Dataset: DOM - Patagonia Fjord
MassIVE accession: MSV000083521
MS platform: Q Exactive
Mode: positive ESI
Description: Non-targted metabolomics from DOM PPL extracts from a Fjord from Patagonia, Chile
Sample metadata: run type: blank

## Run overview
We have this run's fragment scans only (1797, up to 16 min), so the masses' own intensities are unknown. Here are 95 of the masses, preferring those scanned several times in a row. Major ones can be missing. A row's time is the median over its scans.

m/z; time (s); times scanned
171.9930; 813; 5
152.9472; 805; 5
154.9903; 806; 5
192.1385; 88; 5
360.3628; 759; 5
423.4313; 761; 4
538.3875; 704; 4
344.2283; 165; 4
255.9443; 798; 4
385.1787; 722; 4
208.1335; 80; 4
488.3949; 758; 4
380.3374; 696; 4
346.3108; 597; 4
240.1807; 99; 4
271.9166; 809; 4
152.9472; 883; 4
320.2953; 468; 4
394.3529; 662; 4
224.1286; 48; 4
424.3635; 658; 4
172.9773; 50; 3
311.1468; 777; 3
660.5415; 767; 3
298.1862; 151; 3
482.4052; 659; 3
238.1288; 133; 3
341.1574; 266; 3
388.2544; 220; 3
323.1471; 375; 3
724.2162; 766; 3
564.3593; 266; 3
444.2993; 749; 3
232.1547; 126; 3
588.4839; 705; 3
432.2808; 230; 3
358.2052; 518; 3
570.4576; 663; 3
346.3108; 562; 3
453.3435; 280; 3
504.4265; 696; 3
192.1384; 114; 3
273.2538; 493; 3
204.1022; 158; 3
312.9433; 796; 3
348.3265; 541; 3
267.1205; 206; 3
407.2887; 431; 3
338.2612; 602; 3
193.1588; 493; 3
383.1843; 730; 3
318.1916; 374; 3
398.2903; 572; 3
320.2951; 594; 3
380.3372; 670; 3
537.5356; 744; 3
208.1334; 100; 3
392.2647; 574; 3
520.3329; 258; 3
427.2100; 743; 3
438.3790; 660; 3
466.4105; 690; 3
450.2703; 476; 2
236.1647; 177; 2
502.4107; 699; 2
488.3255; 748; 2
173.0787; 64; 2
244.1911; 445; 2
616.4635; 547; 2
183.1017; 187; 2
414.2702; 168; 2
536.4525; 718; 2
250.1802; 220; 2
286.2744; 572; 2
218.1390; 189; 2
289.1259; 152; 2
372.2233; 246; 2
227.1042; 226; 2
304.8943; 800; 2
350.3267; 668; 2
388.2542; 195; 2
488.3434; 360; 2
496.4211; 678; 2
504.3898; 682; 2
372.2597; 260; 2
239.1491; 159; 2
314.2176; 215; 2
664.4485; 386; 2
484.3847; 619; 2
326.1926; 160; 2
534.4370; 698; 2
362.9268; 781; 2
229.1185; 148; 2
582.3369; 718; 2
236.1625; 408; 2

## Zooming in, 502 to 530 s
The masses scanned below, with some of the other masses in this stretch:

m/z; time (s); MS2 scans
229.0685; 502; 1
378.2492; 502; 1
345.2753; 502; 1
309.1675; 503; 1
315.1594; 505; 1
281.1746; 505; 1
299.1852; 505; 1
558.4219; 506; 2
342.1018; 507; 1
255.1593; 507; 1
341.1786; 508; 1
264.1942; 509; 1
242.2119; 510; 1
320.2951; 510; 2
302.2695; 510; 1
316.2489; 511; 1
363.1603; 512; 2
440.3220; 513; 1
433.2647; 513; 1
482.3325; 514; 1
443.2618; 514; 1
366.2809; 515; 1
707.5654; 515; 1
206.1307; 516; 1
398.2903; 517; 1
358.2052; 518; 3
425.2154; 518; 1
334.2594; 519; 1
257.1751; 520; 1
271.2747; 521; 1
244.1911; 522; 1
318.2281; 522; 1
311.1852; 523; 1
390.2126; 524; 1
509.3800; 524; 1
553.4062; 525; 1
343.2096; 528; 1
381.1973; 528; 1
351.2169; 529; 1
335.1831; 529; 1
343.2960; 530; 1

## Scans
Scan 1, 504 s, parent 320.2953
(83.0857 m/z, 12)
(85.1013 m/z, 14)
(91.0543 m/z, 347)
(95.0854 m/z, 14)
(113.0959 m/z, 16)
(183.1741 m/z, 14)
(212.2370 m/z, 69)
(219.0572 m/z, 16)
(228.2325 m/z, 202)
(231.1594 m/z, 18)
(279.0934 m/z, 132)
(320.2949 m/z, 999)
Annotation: Ion formula C21H38NO+; adduct and structure open. (p = 1.00).
Peak formulas, by exact mass: 320.2949 precursor | 228.2325 C14H30NO+ loss of C7H8 | 212.2370 C14H30N+ loss of C7H8O | 183.1741 C12H23O+ loss of C9H15N | 113.0959 C7H13O+ | 95.0854 C7H11+ | 91.0543 C7H7+ | 85.1013 C6H13+

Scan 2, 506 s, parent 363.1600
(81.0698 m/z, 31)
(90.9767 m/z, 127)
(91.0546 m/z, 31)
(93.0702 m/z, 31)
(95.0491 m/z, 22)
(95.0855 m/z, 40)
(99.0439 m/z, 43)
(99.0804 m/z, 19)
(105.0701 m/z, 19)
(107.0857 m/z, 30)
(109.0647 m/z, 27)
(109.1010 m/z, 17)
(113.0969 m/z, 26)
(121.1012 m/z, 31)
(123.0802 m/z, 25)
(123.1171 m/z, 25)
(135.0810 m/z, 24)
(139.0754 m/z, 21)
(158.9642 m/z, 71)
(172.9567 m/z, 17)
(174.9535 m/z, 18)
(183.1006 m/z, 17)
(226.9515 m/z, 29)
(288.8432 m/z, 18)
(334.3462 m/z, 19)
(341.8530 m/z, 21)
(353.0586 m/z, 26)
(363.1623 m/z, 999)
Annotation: Ion formula probably C18H28NaO4S+. This ion alone may not settle the call. (p = 0.74).
Peak formulas, by exact mass: 363.1623 precursor | 139.0754 C8H11O2+ | 135.0810 C9H11O+ | 123.1171 C9H15+ | 123.0802 C8H11O+ | 121.1012 C9H13+ | 113.0969 C7H13O+ | 109.1010 C8H13+ | 109.0647 C7H9O+ | 107.0857 C8H11+ | 105.0701 C8H9+ | 99.0804 C6H11O+ | 99.0439 C5H7O2+ | 95.0855 C7H11+ | 95.0491 C6H7O+ | 93.0702 C7H9+ | 91.0546 C7H7+ | 81.0698 C6H9+

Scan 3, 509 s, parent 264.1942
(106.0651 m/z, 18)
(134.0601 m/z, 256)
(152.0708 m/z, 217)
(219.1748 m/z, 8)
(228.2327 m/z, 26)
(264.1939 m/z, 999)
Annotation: Ion formula C14H27NNaO2+; adduct and structure open. This ion alone may not settle the call.

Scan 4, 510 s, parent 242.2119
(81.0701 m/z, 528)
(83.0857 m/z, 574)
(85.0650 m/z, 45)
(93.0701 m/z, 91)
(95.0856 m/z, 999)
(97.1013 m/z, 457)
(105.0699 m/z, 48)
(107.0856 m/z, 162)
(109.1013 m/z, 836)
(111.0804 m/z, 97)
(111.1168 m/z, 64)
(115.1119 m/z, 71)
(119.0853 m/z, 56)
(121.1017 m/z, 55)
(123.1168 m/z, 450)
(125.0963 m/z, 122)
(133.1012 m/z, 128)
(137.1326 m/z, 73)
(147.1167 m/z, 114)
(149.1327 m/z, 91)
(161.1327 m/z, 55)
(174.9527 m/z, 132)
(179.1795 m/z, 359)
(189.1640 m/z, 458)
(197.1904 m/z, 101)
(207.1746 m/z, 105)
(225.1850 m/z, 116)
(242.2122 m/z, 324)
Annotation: Ion formula C14H28NO2+; adduct and structure open. (p = 1.00).
Peak formulas, by exact mass: 242.2122 precursor | 225.1850 C14H25O2+ loss of NH3 | 207.1746 C14H23O+ loss of H2O + NH3 | 197.1904 C13H25O+ loss of CH3NO | 189.1640 C14H21+ loss of 2 H2O + NH3 | 179.1795 C13H23+ loss of CH5NO2 | 161.1327 C12H17+ | 149.1327 C11H17+ | 147.1167 C11H15+ | 137.1326 C10H17+ loss of C4H11NO2 | 133.1012 C10H13+ | 125.0963 C8H13O+ loss of C6H15NO | 123.1168 C9H15+ loss of C5H13NO2 | 121.1017 C9H13+ | 119.0853 C9H11+ | 115.1119 C7H15O+ loss of C7H13NO | 111.1168 C8H15+ loss of C6H13NO2 | 111.0804 C7H11O+ loss of C7H17NO | 109.1013 C8H13+ loss of C6H15NO2 | 107.0856 C8H11+ | 105.0699 C8H9+ | 97.1013 C7H13+ loss of C7H15NO2 | 95.0856 C7H11+ loss of C7H17NO2 | 93.0701 C7H9+ | 85.0650 C5H9O+ loss of C9H19NO | 83.0857 C6H11+ loss of C8H17NO2 | 81.0701 C6H9+ loss of C8H19NO2

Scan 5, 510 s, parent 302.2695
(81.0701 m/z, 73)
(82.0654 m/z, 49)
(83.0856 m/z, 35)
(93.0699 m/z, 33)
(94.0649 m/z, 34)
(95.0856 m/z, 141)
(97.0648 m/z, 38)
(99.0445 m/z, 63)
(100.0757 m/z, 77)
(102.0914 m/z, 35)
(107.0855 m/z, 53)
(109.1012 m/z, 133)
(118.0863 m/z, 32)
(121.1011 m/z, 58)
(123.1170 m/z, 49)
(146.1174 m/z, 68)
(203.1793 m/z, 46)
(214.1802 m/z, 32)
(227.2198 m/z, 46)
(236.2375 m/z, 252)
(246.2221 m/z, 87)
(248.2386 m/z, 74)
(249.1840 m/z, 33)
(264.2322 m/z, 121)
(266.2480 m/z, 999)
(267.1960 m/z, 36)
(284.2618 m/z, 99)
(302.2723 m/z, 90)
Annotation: Ion C17H36NO3+, likely [M+H]+ of C17H35NO3; structure open. (p = 0.93).
Peak formulas, by exact mass: 302.2723 precursor | 266.2480 C17H32NO+ loss of 2 H2O | 236.2375 C16H30N+ | 203.1793 C15H23+ | 146.1174 C7H16NO2+ loss of C10H20O | 123.1170 C9H15+ | 121.1011 C9H13+ | 109.1012 C8H13+ | 107.0855 C8H11+ | 100.0757 C5H10NO+ | 99.0445 C5H7O2+ | 95.0856 C7H11+ | 82.0654 C5H8N+ | 81.0701 C6H9+

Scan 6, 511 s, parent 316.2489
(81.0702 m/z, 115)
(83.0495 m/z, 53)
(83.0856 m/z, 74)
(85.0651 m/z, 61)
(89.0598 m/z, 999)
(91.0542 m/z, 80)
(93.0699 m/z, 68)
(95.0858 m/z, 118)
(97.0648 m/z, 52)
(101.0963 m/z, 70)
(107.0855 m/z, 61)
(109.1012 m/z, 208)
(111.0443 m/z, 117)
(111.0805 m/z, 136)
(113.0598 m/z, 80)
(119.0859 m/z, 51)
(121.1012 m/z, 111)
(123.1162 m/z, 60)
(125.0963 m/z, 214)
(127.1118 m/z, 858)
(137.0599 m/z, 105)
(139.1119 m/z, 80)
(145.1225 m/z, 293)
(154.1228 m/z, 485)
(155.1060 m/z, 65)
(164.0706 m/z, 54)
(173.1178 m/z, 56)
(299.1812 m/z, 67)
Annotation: Ion formula probably C17H34NO4+. (p = 0.70).
Peak formulas, by exact mass: 173.1178 C9H17O3+ loss of C8H17NO | 155.1060 C9H15O2+ loss of C8H19NO2 | 154.1228 C9H16NO+ loss of C8H18O3 | 145.1225 C8H17O2+ loss of C9H17NO2 | 139.1119 C9H15O+ loss of C8H19NO3 | 137.0599 C8H9O2+ | 127.1118 C8H15O+ loss of C9H19NO3 | 125.0963 C8H13O+ loss of C9H21NO3 | 123.1162 C9H15+ loss of C8H19NO4 | 121.1012 C9H13+ | 119.0859 C9H11+ | 113.0598 C6H9O2+ | 111.0805 C7H11O+ | 111.0443 C6H7O2+ | 109.1012 C8H13+ | 107.0855 C8H11+ | 101.0963 C6H13O+ | 97.0648 C6H9O+ | 95.0858 C7H11+ | 93.0699 C7H9+ | 91.0542 C7H7+ | 85.0651 C5H9O+ | 83.0856 C6H11+ | 83.0495 C5H7O+ | 81.0702 C6H9+

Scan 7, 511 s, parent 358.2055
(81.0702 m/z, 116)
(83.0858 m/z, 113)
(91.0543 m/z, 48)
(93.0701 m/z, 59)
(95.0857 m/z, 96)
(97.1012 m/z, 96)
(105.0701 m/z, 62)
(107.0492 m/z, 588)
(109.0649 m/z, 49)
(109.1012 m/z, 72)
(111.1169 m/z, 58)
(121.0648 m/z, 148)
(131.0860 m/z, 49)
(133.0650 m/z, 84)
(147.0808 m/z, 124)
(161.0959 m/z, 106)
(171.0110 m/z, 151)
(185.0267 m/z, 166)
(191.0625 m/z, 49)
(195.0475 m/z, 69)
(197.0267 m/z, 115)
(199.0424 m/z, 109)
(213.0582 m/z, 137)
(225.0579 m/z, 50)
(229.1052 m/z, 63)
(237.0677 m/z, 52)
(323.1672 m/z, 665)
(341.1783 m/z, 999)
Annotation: Ion C18H32NO4S+, likely [M+NH4]+ of C18H28O4S; structure open. (p = 0.91).
Peak formulas, by exact mass: 341.1783 C18H29O4S+ loss of NH3 | 323.1672 C18H27O3S+ loss of H2O + NH3 | 229.1052 C15H17S+ | 213.0582 C10H13O3S+ loss of C8H19NO | 199.0424 C9H11O3S+ loss of C9H21NO | 195.0475 C10H11O2S+ | 185.0267 C8H9O3S+ loss of C10H23NO | 171.0110 C7H7O3S+ loss of C11H25NO | 161.0959 C11H13O+ | 147.0808 C10H11O+ | 133.0650 C9H9O+ | 131.0860 C10H11+ | 121.0648 C8H9O+ | 111.1169 C8H15+ | 109.1012 C8H13+ | 109.0649 C7H9O+ | 107.0492 C7H7O+ | 105.0701 C8H9+ | 97.1012 C7H13+ | 95.0857 C7H11+ | 93.0701 C7H9+ | 91.0543 C7H7+ | 83.0858 C6H11+ | 81.0702 C6H9+

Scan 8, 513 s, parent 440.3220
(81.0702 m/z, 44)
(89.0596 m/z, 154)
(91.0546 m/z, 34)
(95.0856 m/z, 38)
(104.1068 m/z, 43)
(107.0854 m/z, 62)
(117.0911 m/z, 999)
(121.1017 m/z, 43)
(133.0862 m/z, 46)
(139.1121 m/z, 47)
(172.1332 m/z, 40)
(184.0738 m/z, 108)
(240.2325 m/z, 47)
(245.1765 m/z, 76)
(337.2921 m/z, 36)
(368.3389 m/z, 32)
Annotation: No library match. Formula candidates: C21H46NO8+ 0.80. Top candidate: [M+NH4]+ of C21H42O8. If C21H46NO8+: fragment formulas: 240.2325 C15H30NO+, 172.1332 C9H18NO2+, 139.1121 C9H15O+, 133.0862 C6H13O3+, 121.1017 C9H13+, 117.0911 C6H13O2+, 107.0854 C8H11+, 89.0596 C4H9O2+, 81.0702 C6H9+.

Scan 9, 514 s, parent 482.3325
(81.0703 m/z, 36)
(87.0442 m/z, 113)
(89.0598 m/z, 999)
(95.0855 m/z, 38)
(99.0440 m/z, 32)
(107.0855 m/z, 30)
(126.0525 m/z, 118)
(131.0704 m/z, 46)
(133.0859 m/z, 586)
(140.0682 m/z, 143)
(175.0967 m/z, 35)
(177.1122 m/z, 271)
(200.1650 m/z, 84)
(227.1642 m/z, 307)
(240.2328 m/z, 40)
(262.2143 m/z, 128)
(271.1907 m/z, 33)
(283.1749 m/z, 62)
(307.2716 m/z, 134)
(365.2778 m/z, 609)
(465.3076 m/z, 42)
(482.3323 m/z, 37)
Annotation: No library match. Formula candidates: C23H48NO9+ 0.79. Top candidate: [M+NH4]+ of C23H44O9. If C23H48NO9+: assigned ions: 465.3076 C23H45O9+, 283.1749 C12H27O7+, 227.1642 C13H23O3+, 200.1650 C11H22NO2+, 177.1122 C8H17O4+, 133.0859 C6H13O3+, 131.0704 C6H11O3+, 89.0598 C4H9O2+, 87.0442 C4H7O2+.

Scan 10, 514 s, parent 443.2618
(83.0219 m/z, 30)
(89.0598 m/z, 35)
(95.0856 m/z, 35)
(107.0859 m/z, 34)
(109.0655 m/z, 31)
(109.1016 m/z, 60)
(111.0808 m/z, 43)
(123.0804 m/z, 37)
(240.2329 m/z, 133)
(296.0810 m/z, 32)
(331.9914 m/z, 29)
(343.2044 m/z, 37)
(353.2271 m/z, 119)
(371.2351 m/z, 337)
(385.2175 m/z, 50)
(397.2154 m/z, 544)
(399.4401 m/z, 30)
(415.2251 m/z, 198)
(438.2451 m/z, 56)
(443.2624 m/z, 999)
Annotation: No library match. No formula scored well. By mass alone: 123.0804 C8H11O+, 111.0808 C7H11O+, 109.1016 C8H13+, 109.0655 C7H9O+, 107.0859 C8H11+, 95.0856 C7H11+, 89.0598 C4H9O2+.

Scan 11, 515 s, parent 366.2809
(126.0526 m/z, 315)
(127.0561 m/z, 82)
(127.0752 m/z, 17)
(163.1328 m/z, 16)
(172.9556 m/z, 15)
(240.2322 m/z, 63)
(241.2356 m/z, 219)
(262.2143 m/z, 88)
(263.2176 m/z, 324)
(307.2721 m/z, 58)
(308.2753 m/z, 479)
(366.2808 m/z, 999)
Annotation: Ion formula probably C19H38N2NaO3+. The selected precursor is its M+1 isotope peak.

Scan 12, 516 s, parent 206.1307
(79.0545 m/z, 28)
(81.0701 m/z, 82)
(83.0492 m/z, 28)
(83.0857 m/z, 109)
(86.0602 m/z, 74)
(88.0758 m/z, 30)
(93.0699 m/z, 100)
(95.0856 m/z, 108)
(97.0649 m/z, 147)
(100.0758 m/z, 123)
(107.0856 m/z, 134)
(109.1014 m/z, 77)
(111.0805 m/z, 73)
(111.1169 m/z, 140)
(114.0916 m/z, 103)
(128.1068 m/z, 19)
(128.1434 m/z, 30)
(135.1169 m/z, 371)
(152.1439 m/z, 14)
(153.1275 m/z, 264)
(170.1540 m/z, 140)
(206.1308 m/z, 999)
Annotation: Ion formula probably C10H21ClNO+. (p = 0.80).
Peak formulas, by exact mass: 206.1308 precursor | 170.1540 C10H20NO+ loss of HCl | 128.1434 C8H18N+ loss of C2H3ClO | 128.1068 C7H14NO+ loss of C3H7Cl | 114.0916 C6H12NO+ loss of C4H9Cl | 111.1169 C8H15+ loss of C2H6ClNO | 111.0805 C7H11O+ | 109.1014 C8H13+ | 107.0856 C8H11+ | 100.0758 C5H10NO+ loss of C5H11Cl | 97.0649 C6H9O+ | 95.0856 C7H11+ | 93.0699 C7H9+ | 88.0758 C4H10NO+ loss of C6H11Cl | 86.0602 C4H8NO+ loss of C6H13Cl | 83.0857 C6H11+ loss of C4H10ClNO | 83.0492 C5H7O+ | 81.0701 C6H9+ | 79.0545 C6H7+

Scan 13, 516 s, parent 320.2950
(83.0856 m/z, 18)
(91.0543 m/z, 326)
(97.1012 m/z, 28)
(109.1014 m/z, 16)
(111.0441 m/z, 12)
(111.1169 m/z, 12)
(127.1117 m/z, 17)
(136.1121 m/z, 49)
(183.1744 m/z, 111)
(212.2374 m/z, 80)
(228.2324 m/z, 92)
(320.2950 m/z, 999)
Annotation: Ion C21H38NO+, likely [M]+ of C21H38NO; structure open. (p = 0.71).
Peak formulas, by exact mass: 320.2950 precursor | 228.2324 C14H30NO+ loss of C7H8 | 212.2374 C14H30N+ loss of C7H8O | 183.1744 C12H23O+ loss of C9H15N | 136.1121 C9H14N+ loss of C12H24O | 127.1117 C8H15O+ loss of C13H23N | 109.1014 C8H13+ | 97.1012 C7H13+ | 91.0543 C7H7+ | 83.0856 C6H11+

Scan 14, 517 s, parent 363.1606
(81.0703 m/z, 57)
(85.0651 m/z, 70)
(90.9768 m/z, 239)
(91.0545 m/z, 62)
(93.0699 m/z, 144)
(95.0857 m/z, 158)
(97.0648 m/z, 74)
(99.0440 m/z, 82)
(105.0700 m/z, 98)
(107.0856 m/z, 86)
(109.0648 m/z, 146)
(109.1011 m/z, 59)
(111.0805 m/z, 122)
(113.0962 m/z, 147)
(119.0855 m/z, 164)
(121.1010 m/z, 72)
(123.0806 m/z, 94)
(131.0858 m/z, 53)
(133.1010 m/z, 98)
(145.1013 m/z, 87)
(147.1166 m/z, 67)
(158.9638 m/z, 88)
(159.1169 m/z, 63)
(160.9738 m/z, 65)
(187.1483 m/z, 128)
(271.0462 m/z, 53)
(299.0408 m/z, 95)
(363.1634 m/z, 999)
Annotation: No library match. No formula scored well. By mass alone: 159.1169 C12H15+, 147.1166 C11H15+, 145.1013 C11H13+, 133.1010 C10H13+, 131.0858 C10H11+, 123.0806 C8H11O+, 121.1010 C9H13+, 119.0855 C9H11+, 113.0962 C7H13O+, 111.0805 C7H11O+, 109.1011 C8H13+, 109.0648 C7H9O+, 107.0856 C8H11+, 105.0700 C8H9+, 99.0440 C5H7O2+, 97.0648 C6H9O+, 95.0857 C7H11+, 93.0699 C7H9+, 91.0545 C7H7+, 85.0651 C5H9O+, 81.0703 C6H9+. Often a marker: 91.0545 (benzyl or tropylium); isomers are possible.

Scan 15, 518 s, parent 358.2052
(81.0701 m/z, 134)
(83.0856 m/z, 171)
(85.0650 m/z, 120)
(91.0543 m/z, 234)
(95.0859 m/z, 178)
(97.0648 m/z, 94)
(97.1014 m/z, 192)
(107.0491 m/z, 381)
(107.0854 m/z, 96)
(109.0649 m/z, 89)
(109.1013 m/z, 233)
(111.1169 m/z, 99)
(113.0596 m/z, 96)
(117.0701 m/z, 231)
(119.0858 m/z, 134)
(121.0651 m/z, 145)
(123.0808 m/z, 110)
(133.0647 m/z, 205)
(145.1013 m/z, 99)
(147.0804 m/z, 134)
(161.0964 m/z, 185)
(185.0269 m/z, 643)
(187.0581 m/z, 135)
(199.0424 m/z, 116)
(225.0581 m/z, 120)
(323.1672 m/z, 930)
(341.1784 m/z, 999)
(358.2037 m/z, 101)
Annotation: Ion formula C18H32NO4S+; adduct and structure open. (p = 0.99).
Peak formulas, by exact mass: 358.2037 precursor | 341.1784 C18H29O4S+ loss of NH3 | 323.1672 C18H27O3S+ loss of H2O + NH3 | 199.0424 C9H11O3S+ loss of C9H21NO | 187.0581 C12H11S+ | 185.0269 C8H9O3S+ loss of C10H23NO | 161.0964 C11H13O+ | 147.0804 C10H11O+ | 145.1013 C11H13+ | 133.0647 C9H9O+ | 123.0808 C8H11O+ | 121.0651 C8H9O+ | 119.0858 C9H11+ | 117.0701 C9H9+ | 113.0596 C6H9O2+ | 111.1169 C8H15+ | 109.1013 C8H13+ | 109.0649 C7H9O+ | 107.0854 C8H11+ | 107.0491 C7H7O+ | 97.1014 C7H13+ | 97.0648 C6H9O+ | 95.0859 C7H11+ | 91.0543 C7H7+ | 85.0650 C5H9O+ | 83.0856 C6H11+ | 81.0701 C6H9+

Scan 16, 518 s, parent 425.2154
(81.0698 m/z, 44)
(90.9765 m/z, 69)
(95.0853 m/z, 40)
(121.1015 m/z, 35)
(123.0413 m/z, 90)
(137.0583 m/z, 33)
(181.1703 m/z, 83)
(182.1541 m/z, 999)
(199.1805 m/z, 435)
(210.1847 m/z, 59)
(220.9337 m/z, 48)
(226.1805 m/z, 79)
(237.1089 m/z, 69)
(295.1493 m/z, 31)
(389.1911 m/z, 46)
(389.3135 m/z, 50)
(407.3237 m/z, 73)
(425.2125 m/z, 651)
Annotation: Ion formula probably C20H34NaO8+. This spectrum alone may not be enough to confirm it. Some main peaks are unassigned, so the spectrum may be mixed.

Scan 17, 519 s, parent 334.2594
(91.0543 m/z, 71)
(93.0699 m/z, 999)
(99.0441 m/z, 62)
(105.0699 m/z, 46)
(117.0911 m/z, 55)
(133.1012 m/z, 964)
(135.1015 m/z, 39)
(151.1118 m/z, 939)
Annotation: Ion C17H36NO5+, likely [M+NH4]+ of C17H32O5; structure open. (p = 0.86).
Peak formulas, by exact mass: 151.1118 C10H15O+ | 133.1012 C10H13+ | 117.0911 C6H13O2+ | 105.0699 C8H9+ | 99.0441 C5H7O2+ | 93.0699 C7H9+ | 91.0543 C7H7+

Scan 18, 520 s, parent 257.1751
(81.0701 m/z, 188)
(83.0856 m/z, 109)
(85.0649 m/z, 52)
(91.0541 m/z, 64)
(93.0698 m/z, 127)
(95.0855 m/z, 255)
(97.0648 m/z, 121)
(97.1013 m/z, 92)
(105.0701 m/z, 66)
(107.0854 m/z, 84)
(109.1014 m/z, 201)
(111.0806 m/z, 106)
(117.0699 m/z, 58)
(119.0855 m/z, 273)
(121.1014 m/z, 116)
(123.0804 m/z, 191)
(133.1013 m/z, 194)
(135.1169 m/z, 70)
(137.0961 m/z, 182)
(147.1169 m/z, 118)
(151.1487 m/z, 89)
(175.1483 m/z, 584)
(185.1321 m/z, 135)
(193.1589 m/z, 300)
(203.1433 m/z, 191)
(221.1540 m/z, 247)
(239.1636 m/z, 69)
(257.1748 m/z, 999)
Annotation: A weak lead: FA 14:2;O2, C14H24O4, [M+H]+. (p = 0.66).
Peak formulas, by exact mass: 257.1748 precursor | 239.1636 C14H23O3+ loss of H2O | 221.1540 C14H21O2+ loss of 2 H2O | 203.1433 C14H19O+ loss of 3 H2O | 193.1589 C13H21O+ loss of CH2O2 + H2O | 185.1321 C14H17+ | 175.1483 C13H19+ | 151.1487 C11H19+ loss of C3H6O4 | 147.1169 C11H15+ | 137.0961 C9H13O+ loss of C5H12O3 | 135.1169 C10H15+ loss of C4H10O4 | 133.1013 C10H13+ | 123.0804 C8H11O+ loss of C6H14O3 | 121.1014 C9H13+ loss of C5H12O4 | 119.0855 C9H11+ | 117.0699 C9H9+ | 111.0806 C7H11O+ loss of C7H14O3 | 109.1014 C8H13+ loss of C6H12O4 | 107.0854 C8H11+ loss of C6H14O4 | 105.0701 C8H9+ | 97.1013 C7H13+ loss of C7H12O4 | 97.0648 C6H9O+ loss of C8H16O3 | 95.0855 C7H11+ loss of C7H14O4 | 93.0698 C7H9+ loss of C7H16O4 | 91.0541 C7H7+ | 85.0649 C5H9O+ loss of C9H16O3 | 83.0856 C6H11+ loss of C8H14O4 | 81.0701 C6H9+ loss of C8H16O4

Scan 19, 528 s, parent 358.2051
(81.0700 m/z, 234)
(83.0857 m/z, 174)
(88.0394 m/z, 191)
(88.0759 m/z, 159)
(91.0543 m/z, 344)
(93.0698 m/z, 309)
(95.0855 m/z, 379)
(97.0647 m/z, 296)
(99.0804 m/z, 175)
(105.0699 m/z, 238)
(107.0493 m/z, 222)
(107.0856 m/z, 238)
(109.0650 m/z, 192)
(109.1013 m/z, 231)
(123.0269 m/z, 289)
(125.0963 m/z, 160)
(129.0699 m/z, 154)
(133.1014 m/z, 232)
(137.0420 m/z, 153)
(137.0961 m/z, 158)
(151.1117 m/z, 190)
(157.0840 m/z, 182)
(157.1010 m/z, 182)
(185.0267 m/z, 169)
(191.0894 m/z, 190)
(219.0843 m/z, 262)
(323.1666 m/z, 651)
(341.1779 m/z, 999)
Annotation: Ion formula probably C18H32NO4S+. (p = 0.60).
Peak formulas, by exact mass: 341.1779 C18H29O4S+ loss of NH3 | 323.1666 C18H27O3S+ loss of H2O + NH3 | 191.0894 C12H15S+ | 185.0267 C8H9O3S+ loss of C10H23NO | 157.1010 C12H13+ | 151.1117 C10H15O+ | 137.0961 C9H13O+ | 137.0420 C8H9S+ | 133.1014 C10H13+ | 129.0699 C10H9+ | 125.0963 C8H13O+ | 123.0269 C7H7S+ | 109.1013 C8H13+ | 109.0650 C7H9O+ | 107.0856 C8H11+ | 107.0493 C7H7O+ | 105.0699 C8H9+ | 99.0804 C6H11O+ | 97.0647 C6H9O+ | 95.0855 C7H11+ | 93.0698 C7H9+ | 91.0543 C7H7+ | 88.0759 C4H10NO+ | 88.0394 C3H6NO2+ | 83.0857 C6H11+ | 81.0700 C6H9+

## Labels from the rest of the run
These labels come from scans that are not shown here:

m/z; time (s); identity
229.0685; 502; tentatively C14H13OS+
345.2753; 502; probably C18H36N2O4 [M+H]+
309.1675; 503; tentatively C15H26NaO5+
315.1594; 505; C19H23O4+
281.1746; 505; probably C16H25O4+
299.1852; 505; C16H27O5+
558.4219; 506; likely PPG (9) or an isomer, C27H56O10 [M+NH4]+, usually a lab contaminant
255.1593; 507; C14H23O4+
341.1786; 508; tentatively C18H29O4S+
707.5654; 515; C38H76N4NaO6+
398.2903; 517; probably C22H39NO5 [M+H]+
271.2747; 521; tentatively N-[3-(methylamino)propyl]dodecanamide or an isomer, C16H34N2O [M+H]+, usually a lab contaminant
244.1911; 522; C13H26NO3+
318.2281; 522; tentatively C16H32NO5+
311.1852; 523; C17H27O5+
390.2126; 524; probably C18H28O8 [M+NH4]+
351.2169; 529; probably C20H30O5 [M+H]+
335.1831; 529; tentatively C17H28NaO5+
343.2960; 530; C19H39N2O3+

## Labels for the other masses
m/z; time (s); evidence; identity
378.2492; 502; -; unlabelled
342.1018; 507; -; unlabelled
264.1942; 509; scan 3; probably C14H27NNaO2+
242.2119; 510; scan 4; C14H28NO2+
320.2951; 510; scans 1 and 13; probably C21H38NO [M]+
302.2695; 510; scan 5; probably C17H35NO3 [M+H]+
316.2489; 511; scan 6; tentatively C17H34NO4+
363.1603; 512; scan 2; tentatively C18H28NaO4S+
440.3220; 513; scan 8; unlabelled
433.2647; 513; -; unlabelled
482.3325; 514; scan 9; unlabelled
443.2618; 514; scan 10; unlabelled
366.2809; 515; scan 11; perhaps an isotope peak of C19H38N2NaO3+
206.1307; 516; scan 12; tentatively C10H21ClNO+
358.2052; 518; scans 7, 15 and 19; probably C18H28O4S [M+NH4]+
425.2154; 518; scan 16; tentatively C20H34NaO8+ (the spectrum may be mixed)
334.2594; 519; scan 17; probably C17H32O5 [M+NH4]+
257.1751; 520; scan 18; tentatively FA 14:2;O2, C14H24O4 [M+H]+
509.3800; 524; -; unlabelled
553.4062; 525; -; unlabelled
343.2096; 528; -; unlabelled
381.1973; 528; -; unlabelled